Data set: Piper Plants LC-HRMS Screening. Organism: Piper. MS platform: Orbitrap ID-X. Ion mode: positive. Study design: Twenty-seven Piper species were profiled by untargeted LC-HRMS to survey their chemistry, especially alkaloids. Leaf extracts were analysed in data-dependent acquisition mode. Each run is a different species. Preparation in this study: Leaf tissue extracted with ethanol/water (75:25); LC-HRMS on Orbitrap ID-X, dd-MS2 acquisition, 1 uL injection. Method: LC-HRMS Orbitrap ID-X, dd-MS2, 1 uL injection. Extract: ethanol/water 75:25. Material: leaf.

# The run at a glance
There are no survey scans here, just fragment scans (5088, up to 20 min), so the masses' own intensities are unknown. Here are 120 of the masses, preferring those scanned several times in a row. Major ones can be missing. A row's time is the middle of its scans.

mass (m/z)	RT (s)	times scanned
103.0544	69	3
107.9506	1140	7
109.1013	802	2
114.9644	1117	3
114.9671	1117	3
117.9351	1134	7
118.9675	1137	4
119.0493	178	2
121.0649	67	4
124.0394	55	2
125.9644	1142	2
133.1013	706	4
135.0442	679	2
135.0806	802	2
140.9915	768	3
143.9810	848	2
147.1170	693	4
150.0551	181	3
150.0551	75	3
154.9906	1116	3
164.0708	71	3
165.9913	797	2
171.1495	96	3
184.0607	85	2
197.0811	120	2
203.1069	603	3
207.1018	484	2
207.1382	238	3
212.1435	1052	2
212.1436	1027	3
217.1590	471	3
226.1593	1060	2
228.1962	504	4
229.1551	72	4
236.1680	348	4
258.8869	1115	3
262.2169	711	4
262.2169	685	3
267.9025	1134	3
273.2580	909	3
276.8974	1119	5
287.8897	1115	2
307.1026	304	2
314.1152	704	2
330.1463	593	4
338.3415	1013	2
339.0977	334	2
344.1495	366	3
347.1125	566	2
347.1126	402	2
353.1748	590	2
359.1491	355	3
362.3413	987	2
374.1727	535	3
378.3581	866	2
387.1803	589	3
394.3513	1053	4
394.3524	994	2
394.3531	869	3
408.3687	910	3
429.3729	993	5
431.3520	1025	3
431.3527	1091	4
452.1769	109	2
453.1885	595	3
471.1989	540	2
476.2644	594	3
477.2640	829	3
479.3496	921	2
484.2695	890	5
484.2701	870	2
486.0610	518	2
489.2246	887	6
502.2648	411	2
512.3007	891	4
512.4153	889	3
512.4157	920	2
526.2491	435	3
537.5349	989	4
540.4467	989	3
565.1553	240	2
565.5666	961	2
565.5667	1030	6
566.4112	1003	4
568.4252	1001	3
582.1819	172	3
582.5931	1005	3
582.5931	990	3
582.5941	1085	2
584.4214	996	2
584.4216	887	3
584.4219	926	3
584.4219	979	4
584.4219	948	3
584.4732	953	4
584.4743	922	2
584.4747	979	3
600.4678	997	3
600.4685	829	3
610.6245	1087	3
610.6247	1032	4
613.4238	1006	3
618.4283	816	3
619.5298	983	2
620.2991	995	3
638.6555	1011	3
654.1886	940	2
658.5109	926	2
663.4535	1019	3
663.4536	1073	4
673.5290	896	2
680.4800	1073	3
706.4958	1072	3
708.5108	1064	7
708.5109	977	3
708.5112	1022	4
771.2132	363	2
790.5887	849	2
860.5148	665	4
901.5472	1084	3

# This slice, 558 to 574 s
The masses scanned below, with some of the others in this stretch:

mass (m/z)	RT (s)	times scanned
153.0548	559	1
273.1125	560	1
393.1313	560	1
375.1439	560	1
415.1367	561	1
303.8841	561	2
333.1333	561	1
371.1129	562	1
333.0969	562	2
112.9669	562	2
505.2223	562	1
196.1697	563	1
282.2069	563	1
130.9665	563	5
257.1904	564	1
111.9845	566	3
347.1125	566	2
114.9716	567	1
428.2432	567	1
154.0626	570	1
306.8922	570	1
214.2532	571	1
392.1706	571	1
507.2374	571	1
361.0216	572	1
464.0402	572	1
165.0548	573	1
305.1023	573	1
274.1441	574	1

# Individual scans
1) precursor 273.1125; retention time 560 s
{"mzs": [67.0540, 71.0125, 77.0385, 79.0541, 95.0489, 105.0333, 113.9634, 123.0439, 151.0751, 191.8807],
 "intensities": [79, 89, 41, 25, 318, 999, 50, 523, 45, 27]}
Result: C16H17O4+; most likely C16H16O4 as [M+H]+. No structure assigned. Estimated probability 0.72.
Peak formulas, by exact mass:
- 67.0540 C5H7+
- 71.0125 C3H3O2+
- 77.0385 C6H5+
- 95.0489 C6H7O+
- 105.0333 C7H5O+
- 123.0439 C7H7O2+
- 151.0751 C9H11O2+

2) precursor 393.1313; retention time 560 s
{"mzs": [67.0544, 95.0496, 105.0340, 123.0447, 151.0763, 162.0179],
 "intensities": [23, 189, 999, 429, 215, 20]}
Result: Ion formula C21H22NaO6+; adduct and structure open. This ion alone may not settle the call. Estimated probability 0.96.
Peak formulas, by exact mass:
- 95.0496 C6H7O+
- 105.0340 C7H5O+
- 123.0447 C7H7O2+

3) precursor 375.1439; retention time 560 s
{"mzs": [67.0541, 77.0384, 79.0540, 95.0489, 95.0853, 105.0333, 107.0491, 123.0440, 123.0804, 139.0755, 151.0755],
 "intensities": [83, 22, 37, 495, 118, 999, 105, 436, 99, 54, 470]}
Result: Ion formula C20H23O7+; adduct and structure open. Estimated probability 0.99. Likely class: Benzene and substituted derivatives.
Peak formulas, by exact mass:
- 67.0541 C5H7+
- 95.0489 C6H7O+
- 95.0853 C7H11+
- 105.0333 C7H5O+
- 107.0491 C7H7O+
- 123.0440 C7H7O2+
- 123.0804 C8H11O+
- 139.0755 C8H11O2+
- 151.0755 C9H11O2+
Chance of each structure for C20H24O8 [M+H-H2O]+:
- 28% CCOC1C=CC(OC(C)=O)C(OC(C)=O)C1(O)COC(=O)c1ccccc1
- 72% something else

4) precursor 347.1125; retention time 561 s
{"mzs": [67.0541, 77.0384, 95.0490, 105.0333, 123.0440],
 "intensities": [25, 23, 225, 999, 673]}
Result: Ion formula C18H19O7+; adduct and structure open. Estimated probability 1.00.
Peak formulas, by exact mass:
- 95.0490 C6H7O+
- 105.0333 C7H5O+
- 123.0440 C7H7O2+
Chance of each structure:
- 13% CC(=O)OC1C=CC2OC2(COC(=O)c2ccccc2)C1OC(C)=O as [M+H]+
- 3% CC(=O)OC1C=CC(O)C(O)(COC(=O)c2ccccc2)C1OC(C)=O as [M+H-H2O]+
- 84% something else

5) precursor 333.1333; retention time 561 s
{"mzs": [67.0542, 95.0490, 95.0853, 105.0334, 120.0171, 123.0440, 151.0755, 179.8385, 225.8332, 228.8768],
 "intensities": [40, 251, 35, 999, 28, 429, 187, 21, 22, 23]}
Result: Ion formula C18H21O6+; adduct and structure open. Estimated probability 0.99.
Peak formulas, by exact mass:
- 67.0542 C5H7+
- 95.0490 C6H7O+
- 105.0334 C7H5O+
- 123.0440 C7H7O2+
- 151.0755 C9H11O2+

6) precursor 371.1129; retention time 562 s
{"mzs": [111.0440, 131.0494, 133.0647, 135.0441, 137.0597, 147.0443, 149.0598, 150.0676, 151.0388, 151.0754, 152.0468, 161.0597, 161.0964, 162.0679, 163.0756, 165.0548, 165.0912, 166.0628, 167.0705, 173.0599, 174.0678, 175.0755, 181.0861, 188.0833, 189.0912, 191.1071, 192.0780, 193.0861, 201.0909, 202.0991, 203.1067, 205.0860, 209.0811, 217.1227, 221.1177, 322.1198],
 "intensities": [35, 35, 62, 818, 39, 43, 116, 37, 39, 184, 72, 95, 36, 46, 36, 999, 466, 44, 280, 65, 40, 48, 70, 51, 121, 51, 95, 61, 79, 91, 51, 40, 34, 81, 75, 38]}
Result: Tentative composition C20H19O7+. Estimated probability 0.70.
Peak formulas, by exact mass:
- 133.0647 C9H9O+
- 135.0441 C8H7O2+
- 147.0443 C9H7O2+
- 149.0598 C9H9O2+
- 151.0754 C9H11O2+
- 161.0597 C10H9O2+
- 165.0548 C9H9O3+
- 165.0912 C10H13O2+
- 167.0705 C9H11O3+
- 173.0599 C11H9O2+
- 175.0755 C11H11O2+
- 181.0861 C10H13O3+
- 189.0912 C12H13O2+
- 191.1071 C12H15O2+
- 193.0861 C11H13O3+
- 201.0909 C13H13O2+
- 203.1067 C13H15O2+

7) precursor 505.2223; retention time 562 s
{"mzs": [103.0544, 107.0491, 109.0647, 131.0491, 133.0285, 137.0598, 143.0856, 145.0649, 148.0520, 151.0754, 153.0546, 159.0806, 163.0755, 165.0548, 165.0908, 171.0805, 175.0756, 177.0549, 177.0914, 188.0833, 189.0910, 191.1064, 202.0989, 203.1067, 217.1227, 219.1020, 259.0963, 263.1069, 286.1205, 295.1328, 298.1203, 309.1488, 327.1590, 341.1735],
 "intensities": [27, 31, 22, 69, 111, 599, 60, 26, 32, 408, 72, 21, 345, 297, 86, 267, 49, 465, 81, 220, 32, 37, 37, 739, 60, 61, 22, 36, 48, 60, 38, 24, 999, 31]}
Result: Ion formula C30H33O7+; adduct and structure open. Estimated probability 0.94.
Peak formulas, by exact mass:
- 131.0491 C9H7O+
- 133.0285 C8H5O2+
- 137.0598 C8H9O2+
- 143.0856 C11H11+
- 151.0754 C9H11O2+
- 153.0546 C8H9O3+
- 163.0755 C10H11O2+
- 165.0548 C9H9O3+
- 165.0908 C10H13O2+
- 171.0805 C12H11O+
- 175.0756 C11H11O2+
- 177.0549 C10H9O3+
- 177.0914 C11H13O2+
- 188.0833 C12H12O2+•
- 203.1067 C13H15O2+
- 217.1227 C14H17O2+
- 219.1020 C13H15O3+
- 295.1328 C19H19O3+
- 327.1590 C20H23O4+

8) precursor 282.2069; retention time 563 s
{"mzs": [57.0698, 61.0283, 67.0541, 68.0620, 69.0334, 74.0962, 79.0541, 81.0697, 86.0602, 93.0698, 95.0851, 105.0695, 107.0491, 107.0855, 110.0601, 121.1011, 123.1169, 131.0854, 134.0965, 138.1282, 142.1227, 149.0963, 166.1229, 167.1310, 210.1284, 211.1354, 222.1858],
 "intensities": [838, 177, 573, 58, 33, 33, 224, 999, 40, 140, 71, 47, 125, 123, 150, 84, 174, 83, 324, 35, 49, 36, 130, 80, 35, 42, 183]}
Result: C16H28NO3+; most likely C16H27NO3 as [M+H]+. No structure assigned. Estimated probability 0.89.
Peak formulas, by exact mass:
- 57.0698 C4H9+
- 61.0283 C2H5O2+
- 67.0541 C5H7+
- 79.0541 C6H7+
- 81.0697 C6H9+
- 86.0602 C4H8NO+
- 93.0698 C7H9+
- 95.0851 C7H11+
- 105.0695 C8H9+
- 107.0491 C7H7O+
- 107.0855 C8H11+
- 110.0601 C6H8NO+
- 121.1011 C9H13+
- 123.1169 C9H15+
- 131.0854 C10H11+
- 134.0965 C9H12N+
- 142.1227 C8H16NO+
- 166.1229 C10H16NO+
- 222.1858 C14H24NO+

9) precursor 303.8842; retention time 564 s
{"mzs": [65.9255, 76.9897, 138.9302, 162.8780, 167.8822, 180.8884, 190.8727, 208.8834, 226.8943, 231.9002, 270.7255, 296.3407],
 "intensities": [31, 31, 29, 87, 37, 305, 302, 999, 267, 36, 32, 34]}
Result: Reads as inorganic or metal-containing ion. Estimated probability 0.80.

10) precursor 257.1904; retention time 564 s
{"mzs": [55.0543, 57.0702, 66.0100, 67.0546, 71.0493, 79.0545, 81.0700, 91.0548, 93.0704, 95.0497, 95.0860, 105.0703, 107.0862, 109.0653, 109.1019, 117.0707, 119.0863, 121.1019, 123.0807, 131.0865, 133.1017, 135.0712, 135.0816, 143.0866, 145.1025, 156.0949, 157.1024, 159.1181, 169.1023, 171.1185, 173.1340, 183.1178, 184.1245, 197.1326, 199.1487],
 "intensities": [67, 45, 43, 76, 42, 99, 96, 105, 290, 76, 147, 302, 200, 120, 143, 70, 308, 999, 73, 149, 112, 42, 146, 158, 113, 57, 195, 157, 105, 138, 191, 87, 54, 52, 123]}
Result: Ion formula C18H25O+; adduct and structure open. Estimated probability 1.00.
Peak formulas, by exact mass:
- 55.0543 C4H7+
- 57.0702 C4H9+
- 67.0546 C5H7+
- 71.0493 C4H7O+
- 79.0545 C6H7+
- 81.0700 C6H9+
- 91.0548 C7H7+
- 93.0704 C7H9+
- 95.0497 C6H7O+
- 95.0860 C7H11+
- 105.0703 C8H9+
- 107.0862 C8H11+
- 109.0653 C7H9O+
- 109.1019 C8H13+
- 117.0707 C9H9+
- 119.0863 C9H11+
- 121.1019 C9H13+
- 123.0807 C8H11O+
- 133.1017 C10H13+
- 197.1326 C15H17+
- 199.1487 C15H19+

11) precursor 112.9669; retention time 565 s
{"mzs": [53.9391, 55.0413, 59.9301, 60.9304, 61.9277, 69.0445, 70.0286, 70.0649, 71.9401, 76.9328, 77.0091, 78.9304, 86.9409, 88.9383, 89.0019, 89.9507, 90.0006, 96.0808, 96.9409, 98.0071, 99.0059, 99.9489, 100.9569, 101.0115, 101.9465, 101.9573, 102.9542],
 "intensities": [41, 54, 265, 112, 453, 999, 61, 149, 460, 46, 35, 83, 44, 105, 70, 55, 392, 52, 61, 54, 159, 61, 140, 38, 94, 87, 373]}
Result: Reads as inorganic or metal-containing ion. Estimated probability 0.80.

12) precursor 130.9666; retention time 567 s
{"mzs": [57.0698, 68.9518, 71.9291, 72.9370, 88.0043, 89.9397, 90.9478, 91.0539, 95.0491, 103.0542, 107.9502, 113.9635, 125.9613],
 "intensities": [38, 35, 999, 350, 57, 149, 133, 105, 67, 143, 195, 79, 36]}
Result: Reads as inorganic or metal-containing ion. Estimated probability 0.80.

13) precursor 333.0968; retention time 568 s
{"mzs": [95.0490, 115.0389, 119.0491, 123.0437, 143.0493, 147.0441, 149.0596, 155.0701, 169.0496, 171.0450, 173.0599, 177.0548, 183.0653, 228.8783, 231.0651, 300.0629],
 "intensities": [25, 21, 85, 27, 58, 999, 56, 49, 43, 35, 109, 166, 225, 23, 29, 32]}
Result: C17H17O7+; most likely C17H16O7 as [M+H]+. No structure assigned. Estimated probability 0.85.
Peak formulas, by exact mass:
- 119.0491 C8H7O+
- 143.0493 C10H7O+
- 147.0441 C9H7O2+
- 149.0596 C9H9O2+
- 155.0701 C8H11O3+
- 169.0496 C8H9O4+
- 173.0599 C11H9O2+
- 177.0548 C10H9O3+
- 183.0653 C9H11O4+

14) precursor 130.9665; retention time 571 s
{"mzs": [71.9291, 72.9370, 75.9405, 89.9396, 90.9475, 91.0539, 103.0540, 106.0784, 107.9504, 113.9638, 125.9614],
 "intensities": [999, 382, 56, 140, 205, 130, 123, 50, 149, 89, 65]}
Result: Reads as inorganic or metal-containing ion. Estimated probability 0.80.

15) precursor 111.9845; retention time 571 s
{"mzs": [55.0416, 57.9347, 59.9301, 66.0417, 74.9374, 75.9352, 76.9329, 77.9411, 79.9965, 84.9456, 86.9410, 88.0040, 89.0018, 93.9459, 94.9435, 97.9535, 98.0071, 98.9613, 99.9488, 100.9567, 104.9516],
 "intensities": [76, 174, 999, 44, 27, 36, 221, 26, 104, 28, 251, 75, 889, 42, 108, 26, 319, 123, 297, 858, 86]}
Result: Reads as inorganic or metal-containing ion. Estimated probability 0.80.

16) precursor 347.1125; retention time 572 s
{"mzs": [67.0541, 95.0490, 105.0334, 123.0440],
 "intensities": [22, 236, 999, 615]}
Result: Ion formula C18H19O7+; adduct and structure open. Estimated probability 1.00. Likely class: Benzene and substituted derivatives.
Peak formulas, by exact mass:
- 95.0490 C6H7O+
- 105.0334 C7H5O+
- 123.0440 C7H7O2+
Chance of each structure:
- 13% CC(=O)OC1C=CC2OC2(COC(=O)c2ccccc2)C1OC(C)=O as [M+H]+
- 3% CC(=O)OC1C=CC(O)C(O)(COC(=O)c2ccccc2)C1OC(C)=O as [M+H-H2O]+
- 84% something else

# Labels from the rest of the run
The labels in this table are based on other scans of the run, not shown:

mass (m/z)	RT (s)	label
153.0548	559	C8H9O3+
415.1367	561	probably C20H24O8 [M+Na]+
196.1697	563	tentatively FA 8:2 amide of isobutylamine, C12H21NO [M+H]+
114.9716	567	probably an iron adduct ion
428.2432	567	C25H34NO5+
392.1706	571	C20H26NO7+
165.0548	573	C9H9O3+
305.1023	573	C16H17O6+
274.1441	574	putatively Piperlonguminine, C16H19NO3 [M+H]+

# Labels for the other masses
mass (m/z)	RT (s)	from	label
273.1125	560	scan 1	probably C16H16O4 [M+H]+
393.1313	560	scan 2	probably C21H22NaO6+
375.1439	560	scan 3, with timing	probably [M+H-H2O]+ of the molecule that gives 415.1367 (C20H24O8)
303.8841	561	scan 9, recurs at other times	probably an inorganic or metal-containing ion (perhaps background, or a peak's tail)
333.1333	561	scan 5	C18H21O6+
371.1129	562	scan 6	tentatively C20H19O7+
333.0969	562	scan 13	probably C17H16O7 [M+H]+
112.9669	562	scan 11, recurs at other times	probably an inorganic or metal-containing ion (perhaps background, or a peak's tail)
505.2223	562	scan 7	C30H33O7+
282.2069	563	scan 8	probably C16H27NO3 [M+H]+
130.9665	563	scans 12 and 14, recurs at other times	probably an inorganic or metal-containing ion (perhaps background, or a peak's tail)
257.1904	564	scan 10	C18H25O+
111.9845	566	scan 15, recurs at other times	probably an inorganic or metal-containing ion (perhaps background, or a peak's tail)
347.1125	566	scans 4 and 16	C18H19O7+
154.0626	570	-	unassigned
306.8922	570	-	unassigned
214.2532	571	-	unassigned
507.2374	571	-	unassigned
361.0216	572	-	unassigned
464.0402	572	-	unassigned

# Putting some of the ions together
- At 561 s, 2 masses probably come from one molecule, C20H24O8: 415.1367 [M+Na]+ and 375.1439 [M+H-H2O]+.